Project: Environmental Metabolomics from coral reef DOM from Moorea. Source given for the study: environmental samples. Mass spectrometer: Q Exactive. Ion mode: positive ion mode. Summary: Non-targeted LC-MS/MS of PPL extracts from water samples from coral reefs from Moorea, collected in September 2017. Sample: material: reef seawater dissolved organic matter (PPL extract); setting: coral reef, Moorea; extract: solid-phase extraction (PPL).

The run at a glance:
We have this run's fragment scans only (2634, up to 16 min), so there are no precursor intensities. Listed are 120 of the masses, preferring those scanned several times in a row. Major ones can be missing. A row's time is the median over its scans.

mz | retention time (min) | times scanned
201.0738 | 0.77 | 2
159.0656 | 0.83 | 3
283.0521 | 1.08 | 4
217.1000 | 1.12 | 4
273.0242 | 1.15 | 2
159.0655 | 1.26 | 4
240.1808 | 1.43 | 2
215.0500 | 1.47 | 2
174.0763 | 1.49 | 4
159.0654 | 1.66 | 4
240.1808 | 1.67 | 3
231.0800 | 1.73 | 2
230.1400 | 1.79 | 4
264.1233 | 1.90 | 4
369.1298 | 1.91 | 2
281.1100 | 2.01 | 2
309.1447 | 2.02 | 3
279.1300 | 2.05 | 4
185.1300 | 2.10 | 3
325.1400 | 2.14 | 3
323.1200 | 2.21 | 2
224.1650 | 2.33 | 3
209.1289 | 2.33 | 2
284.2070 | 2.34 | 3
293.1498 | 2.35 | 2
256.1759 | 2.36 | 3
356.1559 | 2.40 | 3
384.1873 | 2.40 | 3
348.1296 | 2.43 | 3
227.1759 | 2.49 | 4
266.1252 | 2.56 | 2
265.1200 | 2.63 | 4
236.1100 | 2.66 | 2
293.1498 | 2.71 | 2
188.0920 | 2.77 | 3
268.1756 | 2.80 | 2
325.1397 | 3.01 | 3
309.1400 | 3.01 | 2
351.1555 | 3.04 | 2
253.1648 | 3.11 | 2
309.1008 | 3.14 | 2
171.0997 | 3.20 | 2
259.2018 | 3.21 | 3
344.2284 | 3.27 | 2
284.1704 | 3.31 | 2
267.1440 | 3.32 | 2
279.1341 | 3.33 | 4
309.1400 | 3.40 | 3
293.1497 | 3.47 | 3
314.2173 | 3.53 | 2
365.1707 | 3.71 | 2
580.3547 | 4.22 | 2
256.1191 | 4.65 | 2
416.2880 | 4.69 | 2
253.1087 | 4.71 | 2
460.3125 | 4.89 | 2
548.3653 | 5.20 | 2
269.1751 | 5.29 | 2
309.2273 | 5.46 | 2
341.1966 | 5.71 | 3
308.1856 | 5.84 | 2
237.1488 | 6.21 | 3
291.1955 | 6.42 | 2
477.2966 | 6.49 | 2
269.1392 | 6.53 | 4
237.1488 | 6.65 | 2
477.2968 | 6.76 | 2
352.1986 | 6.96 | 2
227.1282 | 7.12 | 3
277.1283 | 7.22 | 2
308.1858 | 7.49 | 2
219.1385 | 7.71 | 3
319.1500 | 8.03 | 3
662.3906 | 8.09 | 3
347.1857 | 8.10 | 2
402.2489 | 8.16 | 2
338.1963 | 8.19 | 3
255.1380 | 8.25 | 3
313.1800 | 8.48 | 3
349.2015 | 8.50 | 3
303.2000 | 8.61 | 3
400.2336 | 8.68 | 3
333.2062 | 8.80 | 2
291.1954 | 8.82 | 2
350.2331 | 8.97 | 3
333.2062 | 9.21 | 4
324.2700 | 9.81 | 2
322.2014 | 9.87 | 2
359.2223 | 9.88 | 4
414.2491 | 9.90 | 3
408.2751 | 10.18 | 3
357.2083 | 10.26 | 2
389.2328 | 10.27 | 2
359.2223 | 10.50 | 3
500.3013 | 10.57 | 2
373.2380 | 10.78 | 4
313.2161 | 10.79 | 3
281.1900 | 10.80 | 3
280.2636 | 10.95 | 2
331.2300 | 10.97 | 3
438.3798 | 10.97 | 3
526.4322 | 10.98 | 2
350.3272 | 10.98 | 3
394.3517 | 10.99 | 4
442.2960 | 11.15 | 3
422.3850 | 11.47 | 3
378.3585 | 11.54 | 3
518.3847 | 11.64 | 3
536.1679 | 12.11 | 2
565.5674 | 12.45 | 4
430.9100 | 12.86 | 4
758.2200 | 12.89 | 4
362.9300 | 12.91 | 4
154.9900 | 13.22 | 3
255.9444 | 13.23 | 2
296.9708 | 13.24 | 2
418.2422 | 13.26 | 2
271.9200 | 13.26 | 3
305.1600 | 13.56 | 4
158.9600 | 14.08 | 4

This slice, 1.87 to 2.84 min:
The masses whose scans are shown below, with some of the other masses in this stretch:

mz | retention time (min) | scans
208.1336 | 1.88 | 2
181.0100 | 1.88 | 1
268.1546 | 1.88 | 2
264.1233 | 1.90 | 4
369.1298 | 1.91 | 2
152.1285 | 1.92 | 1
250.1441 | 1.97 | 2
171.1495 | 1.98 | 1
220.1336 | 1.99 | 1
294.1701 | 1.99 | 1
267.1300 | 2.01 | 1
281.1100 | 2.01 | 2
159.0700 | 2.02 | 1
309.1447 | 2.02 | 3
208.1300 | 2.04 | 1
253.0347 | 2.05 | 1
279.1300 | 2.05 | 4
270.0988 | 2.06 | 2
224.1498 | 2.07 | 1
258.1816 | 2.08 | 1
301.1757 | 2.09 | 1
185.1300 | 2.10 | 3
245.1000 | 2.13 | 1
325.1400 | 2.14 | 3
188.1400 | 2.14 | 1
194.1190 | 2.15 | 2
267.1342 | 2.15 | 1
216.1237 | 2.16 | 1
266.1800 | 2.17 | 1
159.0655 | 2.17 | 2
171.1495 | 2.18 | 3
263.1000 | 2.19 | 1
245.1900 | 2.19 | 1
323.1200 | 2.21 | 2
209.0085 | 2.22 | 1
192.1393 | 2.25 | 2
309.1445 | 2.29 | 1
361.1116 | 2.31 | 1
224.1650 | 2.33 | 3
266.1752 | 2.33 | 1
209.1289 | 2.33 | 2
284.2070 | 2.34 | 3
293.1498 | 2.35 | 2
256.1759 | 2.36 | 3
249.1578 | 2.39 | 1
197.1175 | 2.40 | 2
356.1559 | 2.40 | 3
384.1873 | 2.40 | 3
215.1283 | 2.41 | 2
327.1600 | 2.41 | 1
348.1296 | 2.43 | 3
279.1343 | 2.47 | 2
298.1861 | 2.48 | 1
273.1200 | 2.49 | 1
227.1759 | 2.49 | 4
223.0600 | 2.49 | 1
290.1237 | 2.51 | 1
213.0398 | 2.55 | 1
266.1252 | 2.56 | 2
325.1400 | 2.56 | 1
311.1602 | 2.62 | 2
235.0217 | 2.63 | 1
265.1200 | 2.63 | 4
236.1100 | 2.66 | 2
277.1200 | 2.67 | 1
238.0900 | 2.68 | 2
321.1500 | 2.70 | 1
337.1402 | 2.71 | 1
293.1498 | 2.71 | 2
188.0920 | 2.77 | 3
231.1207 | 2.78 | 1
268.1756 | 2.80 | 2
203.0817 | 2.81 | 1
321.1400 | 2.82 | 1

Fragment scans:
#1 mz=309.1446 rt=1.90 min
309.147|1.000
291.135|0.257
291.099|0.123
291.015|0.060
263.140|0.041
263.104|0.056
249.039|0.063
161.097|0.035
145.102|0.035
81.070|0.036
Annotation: Precursor loses H2O to 291.135, CH2O2 to 263.140. By mass alone: 81.070 C6H9+.

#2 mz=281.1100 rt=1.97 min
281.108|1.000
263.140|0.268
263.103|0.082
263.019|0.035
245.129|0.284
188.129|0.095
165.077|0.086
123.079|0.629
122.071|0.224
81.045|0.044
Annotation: By mass alone: 81.045 C4H5N2+.

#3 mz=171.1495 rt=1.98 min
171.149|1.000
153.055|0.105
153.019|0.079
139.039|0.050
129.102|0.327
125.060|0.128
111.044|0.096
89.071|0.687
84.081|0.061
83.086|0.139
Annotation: Ion C9H19N2O+, likely [M+H]+ of C9H18N2O; structure open. Estimated probability 0.99.
Peak assignments: 83.086 C6H11+; 84.081 C5H10N+; 89.071 C3H9N2O+; 129.102 C6H13N2O+; 171.149 C9H19N2O+ (precursor)

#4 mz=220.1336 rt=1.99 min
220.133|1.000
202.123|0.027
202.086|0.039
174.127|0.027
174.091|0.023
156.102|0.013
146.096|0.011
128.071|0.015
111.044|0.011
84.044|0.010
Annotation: The ion is C13H18NO2+. Estimated probability 1.00.
Peak assignments: 84.044 C4H6NO+; 111.044 C6H7O2+; 128.071 C6H10NO2+; 146.096 C10H12N+; 156.102 C8H14NO2+; 174.091 C11H12NO+; 174.127 C12H16N+; 202.123 C13H16NO+; 220.133 C13H18NO2+ (precursor)

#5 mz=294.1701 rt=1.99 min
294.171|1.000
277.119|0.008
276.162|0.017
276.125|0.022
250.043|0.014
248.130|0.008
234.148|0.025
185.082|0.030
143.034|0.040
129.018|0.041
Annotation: Ion formula probably C16H24NO4+. Estimated probability 0.82.
Peak assignments: 129.018 C5H5O4+; 143.034 C6H7O4+; 185.082 C9H13O4+; 234.148 C14H20NO2+; 294.171 C16H24NO4+ (precursor)

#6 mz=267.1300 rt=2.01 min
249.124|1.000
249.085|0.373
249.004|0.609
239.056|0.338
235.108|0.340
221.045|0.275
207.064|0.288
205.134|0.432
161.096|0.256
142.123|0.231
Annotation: By mass alone: 142.123 C8H16NO+.

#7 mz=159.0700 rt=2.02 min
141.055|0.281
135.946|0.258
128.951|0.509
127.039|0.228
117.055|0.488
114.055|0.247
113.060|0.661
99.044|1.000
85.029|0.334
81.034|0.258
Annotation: Reads as inorganic or metal-containing ion. This scan alone may not settle the call. Estimated probability 0.78.

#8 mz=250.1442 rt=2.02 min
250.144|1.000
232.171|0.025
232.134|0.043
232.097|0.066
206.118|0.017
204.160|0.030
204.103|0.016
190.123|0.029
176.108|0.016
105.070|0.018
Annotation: The ion is C14H20NO3+. Estimated probability 1.00.
Peak assignments: 105.070 C8H9+; 176.108 C11H14NO+; 190.123 C12H16NO+; 204.103 C12H14NO2+; 206.118 C12H16NO2+; 232.134 C14H18NO2+; 250.144 C14H20NO3+ (precursor)

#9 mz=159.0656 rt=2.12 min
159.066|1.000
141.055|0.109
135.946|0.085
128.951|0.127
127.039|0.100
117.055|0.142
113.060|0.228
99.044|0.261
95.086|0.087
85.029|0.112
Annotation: The ion is C7H11O4+. May be an in-source fragment. Estimated probability 0.97.
Peak assignments: 85.029 C4H5O2+; 99.044 C5H7O2+; 113.060 C6H9O2+; 117.055 C5H9O3+; 127.039 C6H7O3+; 141.055 C7H9O3+; 159.066 C7H11O4+ (precursor)

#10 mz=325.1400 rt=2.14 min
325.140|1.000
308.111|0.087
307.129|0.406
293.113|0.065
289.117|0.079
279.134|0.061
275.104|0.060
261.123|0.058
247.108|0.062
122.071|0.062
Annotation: The ion is C15H21N2O6+. Estimated probability 1.00.
Peak assignments: 247.108 C13H15N2O3+; 275.104 C14H15N2O4+; 279.134 C14H19N2O4+; 293.113 C14H17N2O5+; 307.129 C15H19N2O5+; 325.140 C15H21N2O6+ (precursor)

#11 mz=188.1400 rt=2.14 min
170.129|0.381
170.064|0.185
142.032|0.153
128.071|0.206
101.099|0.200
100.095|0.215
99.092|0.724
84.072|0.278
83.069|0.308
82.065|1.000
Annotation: Ion formula probably C8H18N3O2+. Estimated probability 0.59.
Peak assignments: 82.065 C5H8N+; 99.092 C5H11N2+; 128.071 C6H10NO2+; 170.129 C8H16N3O+

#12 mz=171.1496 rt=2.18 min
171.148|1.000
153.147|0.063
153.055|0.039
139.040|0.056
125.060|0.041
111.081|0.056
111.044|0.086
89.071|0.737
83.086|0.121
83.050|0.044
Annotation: Ion C9H19N2O+, likely [M+H]+ of C9H18N2O; structure open. Estimated probability 0.94.
Peak assignments: 83.050 C5H7O+; 83.086 C6H11+; 89.071 C3H9N2O+; 111.081 C7H11O+; 171.148 C9H19N2O+ (precursor)

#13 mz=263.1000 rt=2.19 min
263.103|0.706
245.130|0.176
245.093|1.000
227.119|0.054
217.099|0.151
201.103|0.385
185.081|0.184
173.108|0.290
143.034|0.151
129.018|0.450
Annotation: By mass alone: 143.034 C6H7O4+, 129.018 C5H5O4+.

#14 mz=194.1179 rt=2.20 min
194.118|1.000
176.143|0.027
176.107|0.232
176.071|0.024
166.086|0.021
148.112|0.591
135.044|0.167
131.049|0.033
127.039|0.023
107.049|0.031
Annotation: Ion C11H16NO2+, likely [M+H]+ of C11H15NO2; structure open. Estimated probability 0.97.
Ranked candidates for C11H15NO2 [M+H]+: N,N-Dimethyl-phenylalanine, CN(C)C(Cc1ccccc1)C(=O)O (35%); something else (65%)
Peak assignments: 107.049 C7H7O+; 131.049 C9H7O+; 135.044 C8H7O2+; 148.112 C10H14N+; 176.107 C11H14NO+; 194.118 C11H16NO2+ (precursor)

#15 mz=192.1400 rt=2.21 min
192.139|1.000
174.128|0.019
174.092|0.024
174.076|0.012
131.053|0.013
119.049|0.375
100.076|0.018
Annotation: The ion is C12H18NO+. Estimated probability 0.92. Likely class: Benzene and substituted derivatives.
Peak assignments: 100.076 C5H10NO+; 119.049 C8H7O+; 174.128 C12H16N+; 192.139 C12H18NO+ (precursor)

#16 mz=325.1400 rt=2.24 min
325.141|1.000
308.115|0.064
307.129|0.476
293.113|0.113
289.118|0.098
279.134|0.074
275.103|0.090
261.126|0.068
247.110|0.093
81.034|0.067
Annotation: Ion C15H21N2O6+, likely [M+H]+ of C15H20N2O6; structure open. Estimated probability 0.83.
Peak assignments: 81.034 C5H5O+; 275.103 C14H15N2O4+; 279.134 C14H19N2O4+; 289.118 C15H17N2O4+; 293.113 C14H17N2O5+; 307.129 C15H19N2O5+; 325.141 C15H21N2O6+ (precursor)

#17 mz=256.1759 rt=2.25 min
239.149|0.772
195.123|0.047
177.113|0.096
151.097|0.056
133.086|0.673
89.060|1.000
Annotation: Best structure, with high confidence: pentaethylene glycol, OCCOCCOCCOCCOCCO (C10H22O6, [M+NH4]+). Estimated probability 0.91.
Ranked candidates for C10H22O6 [M+NH4]+: pentaethylene glycol, OCCOCCOCCOCCOCCO (91%); something else (9%)
Peak assignments: 89.060 C4H9O2+ (piece *CCOCCO); 133.086 C6H13O3+ (piece *CCOCCOCCO); 151.097 C6H15O4+ (piece *OCCOCCOCCO); 177.113 C8H17O4+ (piece *CCOCCOCCOCCO); 195.123 C8H19O5+ (piece *OCCOCCOCCOCCO); 239.149 C10H23O6+

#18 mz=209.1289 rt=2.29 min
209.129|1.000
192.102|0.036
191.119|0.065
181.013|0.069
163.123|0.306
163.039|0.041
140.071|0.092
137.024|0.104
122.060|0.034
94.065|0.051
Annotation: The ion is C11H17N2O2+. Estimated probability 0.99.
Peak assignments: 94.065 C6H8N+; 122.060 C7H8NO+; 140.071 C7H10NO2+; 163.123 C10H15N2+; 192.102 C11H14NO2+; 209.129 C11H17N2O2+ (precursor)

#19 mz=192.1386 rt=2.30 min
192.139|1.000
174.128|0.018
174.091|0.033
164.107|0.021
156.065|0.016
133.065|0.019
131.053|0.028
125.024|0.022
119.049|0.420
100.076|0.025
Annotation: The ion is C12H18NO+. Estimated probability 1.00. Likely class: Benzene and substituted derivatives.
Peak assignments: 100.076 C5H10NO+; 119.049 C8H7O+; 133.065 C9H9O+; 164.107 C10H14NO+; 174.128 C12H16N+; 192.139 C12H18NO+ (precursor)

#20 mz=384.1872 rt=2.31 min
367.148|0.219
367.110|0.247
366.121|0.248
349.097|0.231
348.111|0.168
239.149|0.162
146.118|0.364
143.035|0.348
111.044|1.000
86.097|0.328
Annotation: Ion formula probably C15H30NO10+. Estimated probability 0.82.
Peak assignments: 111.044 C6H7O2+; 143.035 C6H7O4+; 239.149 C10H23O6+

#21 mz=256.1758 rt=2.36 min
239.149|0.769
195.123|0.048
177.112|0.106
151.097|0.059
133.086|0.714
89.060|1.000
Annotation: Best structure, with high confidence: pentaethylene glycol, OCCOCCOCCOCCOCCO (C10H22O6, [M+NH4]+). Estimated probability 0.91.
Ranked candidates for C10H22O6 [M+NH4]+: pentaethylene glycol, OCCOCCOCCOCCOCCO (91%); something else (9%)
Peak assignments: 89.060 C4H9O2+ (piece *CCOCCO); 133.086 C6H13O3+ (piece *CCOCCOCCO); 151.097 C6H15O4+ (piece *OCCOCCOCCO); 177.112 C8H17O4+ (piece *CCOCCOCCOCCO); 195.123 C8H19O5+ (piece *OCCOCCOCCOCCO); 239.149 C10H23O6+

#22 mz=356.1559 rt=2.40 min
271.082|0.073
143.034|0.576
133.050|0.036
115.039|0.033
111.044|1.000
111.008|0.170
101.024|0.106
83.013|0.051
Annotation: Ion C13H26NO10+, likely [M+NH4]+ of C13H22O10; structure open. Estimated probability 0.99. Likely class: Organooxygen compounds.
Peak assignments: 83.013 C4H3O2+; 101.024 C4H5O3+; 111.008 C5H3O3+; 111.044 C6H7O2+; 143.034 C6H7O4+; 271.082 C12H15O7+

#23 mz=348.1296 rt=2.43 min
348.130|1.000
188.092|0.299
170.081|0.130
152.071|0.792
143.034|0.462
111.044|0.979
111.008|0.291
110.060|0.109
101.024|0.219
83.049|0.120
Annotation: Ion formula probably C14H22NO9+. Estimated probability 0.89.
Peak assignments: 83.049 C5H7O+; 101.024 C4H5O3+; 110.060 C6H8NO+; 111.008 C5H3O3+; 111.044 C6H7O2+; 143.034 C6H7O4+; 152.071 C8H10NO2+; 170.081 C8H12NO3+; 188.092 C8H14NO4+; 348.130 C14H22NO9+ (precursor)

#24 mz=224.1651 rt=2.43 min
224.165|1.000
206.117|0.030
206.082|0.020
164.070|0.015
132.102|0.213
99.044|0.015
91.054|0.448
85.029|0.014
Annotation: Ion formula probably C13H22NO2+. Estimated probability 0.74. Likely class: Benzene and substituted derivatives.
Peak assignments: 91.054 C7H7+; 132.102 C6H14NO2+; 224.165 C13H22NO2+ (precursor)

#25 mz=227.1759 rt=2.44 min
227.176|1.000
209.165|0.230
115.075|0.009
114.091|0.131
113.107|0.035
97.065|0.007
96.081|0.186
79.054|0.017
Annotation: The ion is C12H23N2O2+. Estimated probability 0.99.
Peak assignments: 79.054 C6H7+; 96.081 C6H10N+; 113.107 C6H13N2+; 114.091 C6H12NO+; 209.165 C12H21N2O+; 227.176 C12H23N2O2+ (precursor)

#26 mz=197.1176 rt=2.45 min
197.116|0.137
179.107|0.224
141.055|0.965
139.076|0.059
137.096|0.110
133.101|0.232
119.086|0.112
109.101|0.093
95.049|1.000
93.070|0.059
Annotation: Level 3: related to the [M+H]+ ion of a known compound, C=CCc1cc(OC)c(O)cc1C, with +H2O (+18.0106 Da). Ion formula C11H17O3+. Treat the relationship as a lead only.
Peak assignments: 93.070 C7H9+; 95.049 C6H7O+; 109.101 C8H13+; 119.086 C9H11+; 133.101 C10H13+; 137.096 C9H13O+; 139.076 C8H11O2+; 141.055 C7H9O3+; 179.107 C11H15O2+; 197.116 C11H17O3+ (precursor)

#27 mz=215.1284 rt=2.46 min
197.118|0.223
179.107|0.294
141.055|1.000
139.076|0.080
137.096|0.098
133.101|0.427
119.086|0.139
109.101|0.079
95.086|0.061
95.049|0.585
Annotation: Ion C11H19O4+, likely [M+H]+ of C11H18O4; structure open. Estimated probability 0.99.
Peak assignments: 95.049 C6H7O+; 95.086 C7H11+; 109.101 C8H13+; 119.086 C9H11+; 133.101 C10H13+; 137.096 C9H13O+; 139.076 C8H11O2+; 141.055 C7H9O3+; 179.107 C11H15O2+; 197.118 C11H17O3+

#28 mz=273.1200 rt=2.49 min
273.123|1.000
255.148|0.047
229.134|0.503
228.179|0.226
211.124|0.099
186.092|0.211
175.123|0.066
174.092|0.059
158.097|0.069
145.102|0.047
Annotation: By mass alone: 158.097 C11H12N+.

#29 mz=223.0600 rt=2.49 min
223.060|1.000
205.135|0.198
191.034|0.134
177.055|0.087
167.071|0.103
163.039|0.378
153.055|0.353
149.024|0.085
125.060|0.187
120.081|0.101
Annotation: Precursor loses CH4O to 191.034, CH2O2 to 177.055, C2H4O2 to 163.039. By mass alone: 153.055 C8H9O3+, 125.060 C7H9O2+.

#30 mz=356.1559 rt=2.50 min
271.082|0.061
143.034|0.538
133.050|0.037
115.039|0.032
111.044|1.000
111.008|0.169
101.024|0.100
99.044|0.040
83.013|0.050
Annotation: Ion C13H26NO10+, likely [M+NH4]+ of C13H22O10; structure open. Estimated probability 0.99.
Peak assignments: 83.013 C4H3O2+; 101.024 C4H5O3+; 111.008 C5H3O3+; 111.044 C6H7O2+; 143.034 C6H7O4+; 271.082 C12H15O7+

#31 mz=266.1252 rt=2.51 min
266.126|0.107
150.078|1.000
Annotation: Ion C11H16N5O3+, likely [M+H]+ of C11H15N5O3; structure open. Estimated probability 0.98.
Peak assignments: 150.078 C6H8N5+; 266.126 C11H16N5O3+ (precursor)

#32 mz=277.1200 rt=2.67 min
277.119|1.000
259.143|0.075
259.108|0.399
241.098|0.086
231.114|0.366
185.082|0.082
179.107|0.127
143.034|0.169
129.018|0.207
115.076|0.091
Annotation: Precursor loses H2O to 259.108, 2 H2O to 241.098, CH2O2 to 231.114. By mass alone: 143.034 C6H7O4+, 129.018 C5H5O4+, 115.076 C6H11O2+. Ranked ion formulas (unconfirmed): C11H18FN2O5+, score 0.20.

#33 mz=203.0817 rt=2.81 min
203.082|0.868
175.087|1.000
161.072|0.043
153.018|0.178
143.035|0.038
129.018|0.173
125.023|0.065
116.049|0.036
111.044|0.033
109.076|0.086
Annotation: Ion formula probably C11H11N2O2+. This spectrum alone may not be enough to confirm it. Estimated probability 0.84.
Ranked candidates for C11H10N2O2 [M+H]+: 2-(4-methylquinazolin-2-yl)acetic acid, Cc1nc(CC(=O)O)nc2ccccc12 (17%); something else (83%)
Peak assignments: 161.072 C9H9N2O+; 175.087 C10H11N2O+; 203.082 C11H11N2O2+ (precursor)

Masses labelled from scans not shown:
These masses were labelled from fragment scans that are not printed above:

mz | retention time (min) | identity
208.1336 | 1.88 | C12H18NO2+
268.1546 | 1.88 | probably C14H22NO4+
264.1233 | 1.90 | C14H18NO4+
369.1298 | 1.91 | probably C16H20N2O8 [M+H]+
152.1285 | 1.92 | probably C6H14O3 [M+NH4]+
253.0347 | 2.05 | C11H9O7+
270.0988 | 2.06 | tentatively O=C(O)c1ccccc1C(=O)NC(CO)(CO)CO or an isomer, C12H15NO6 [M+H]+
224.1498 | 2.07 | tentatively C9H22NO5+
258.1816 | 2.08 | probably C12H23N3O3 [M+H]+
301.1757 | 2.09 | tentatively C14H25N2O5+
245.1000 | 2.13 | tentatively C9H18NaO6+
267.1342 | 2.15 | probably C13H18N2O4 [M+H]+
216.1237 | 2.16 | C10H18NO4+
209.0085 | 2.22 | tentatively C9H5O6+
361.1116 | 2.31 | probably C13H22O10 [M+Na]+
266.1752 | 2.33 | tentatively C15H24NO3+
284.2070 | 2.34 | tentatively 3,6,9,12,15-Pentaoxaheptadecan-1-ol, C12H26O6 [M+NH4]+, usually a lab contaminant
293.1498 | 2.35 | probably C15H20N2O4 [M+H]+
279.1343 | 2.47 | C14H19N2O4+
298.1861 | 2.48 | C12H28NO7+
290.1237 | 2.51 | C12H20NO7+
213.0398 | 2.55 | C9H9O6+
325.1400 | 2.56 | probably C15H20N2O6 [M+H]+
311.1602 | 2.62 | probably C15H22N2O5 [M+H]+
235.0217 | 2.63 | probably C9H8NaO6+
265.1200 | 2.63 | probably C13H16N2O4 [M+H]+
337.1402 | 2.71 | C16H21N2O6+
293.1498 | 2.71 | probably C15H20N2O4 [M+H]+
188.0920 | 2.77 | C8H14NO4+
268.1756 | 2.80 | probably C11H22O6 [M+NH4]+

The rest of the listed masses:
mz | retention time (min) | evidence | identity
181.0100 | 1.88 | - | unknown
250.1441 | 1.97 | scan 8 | C14H20NO3+
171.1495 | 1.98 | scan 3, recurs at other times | probably C9H18N2O [M+H]+ (perhaps background, or a peak's tail)
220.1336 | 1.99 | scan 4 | C13H18NO2+
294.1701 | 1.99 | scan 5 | tentatively C16H24NO4+
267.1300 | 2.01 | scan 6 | unknown
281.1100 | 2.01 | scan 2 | unknown
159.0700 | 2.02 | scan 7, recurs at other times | probably an inorganic or metal-containing ion (perhaps background, or a peak's tail)
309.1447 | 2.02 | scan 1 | unknown
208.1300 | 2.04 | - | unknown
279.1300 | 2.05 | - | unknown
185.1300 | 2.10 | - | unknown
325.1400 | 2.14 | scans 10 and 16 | probably C15H20N2O6 [M+H]+
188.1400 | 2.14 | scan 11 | tentatively C8H18N3O2+
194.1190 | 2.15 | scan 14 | probably C11H15NO2 [M+H]+
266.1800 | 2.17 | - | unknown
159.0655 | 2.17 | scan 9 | C7H11O4+
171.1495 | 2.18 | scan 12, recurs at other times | probably C9H18N2O [M+H]+ (perhaps background, or a peak's tail)
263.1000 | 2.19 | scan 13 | unknown
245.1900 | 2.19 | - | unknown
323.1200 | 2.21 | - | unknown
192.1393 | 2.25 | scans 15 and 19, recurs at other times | C12H18NO+ (perhaps background, or a peak's tail)
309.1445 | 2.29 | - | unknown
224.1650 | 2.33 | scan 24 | tentatively C13H22NO2+
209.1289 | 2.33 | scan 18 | C11H17N2O2+
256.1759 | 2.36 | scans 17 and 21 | pentaethylene glycol, C10H22O6 [M+NH4]+, usually a lab contaminant
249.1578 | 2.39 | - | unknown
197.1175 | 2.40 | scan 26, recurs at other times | C11H17O3+ (perhaps background, or a peak's tail)
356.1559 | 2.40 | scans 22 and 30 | probably C13H22O10 [M+NH4]+
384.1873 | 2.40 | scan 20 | tentatively C15H30NO10+
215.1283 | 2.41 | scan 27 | probably C11H18O4 [M+H]+
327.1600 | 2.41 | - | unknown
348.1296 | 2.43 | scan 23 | tentatively C14H22NO9+
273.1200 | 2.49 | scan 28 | unknown
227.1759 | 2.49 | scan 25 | C12H23N2O2+
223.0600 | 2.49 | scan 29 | unknown
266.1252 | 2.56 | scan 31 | probably C11H15N5O3 [M+H]+
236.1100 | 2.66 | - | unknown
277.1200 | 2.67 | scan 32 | unknown
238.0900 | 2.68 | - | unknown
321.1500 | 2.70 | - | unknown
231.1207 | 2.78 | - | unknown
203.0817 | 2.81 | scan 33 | tentatively C11H11N2O2+
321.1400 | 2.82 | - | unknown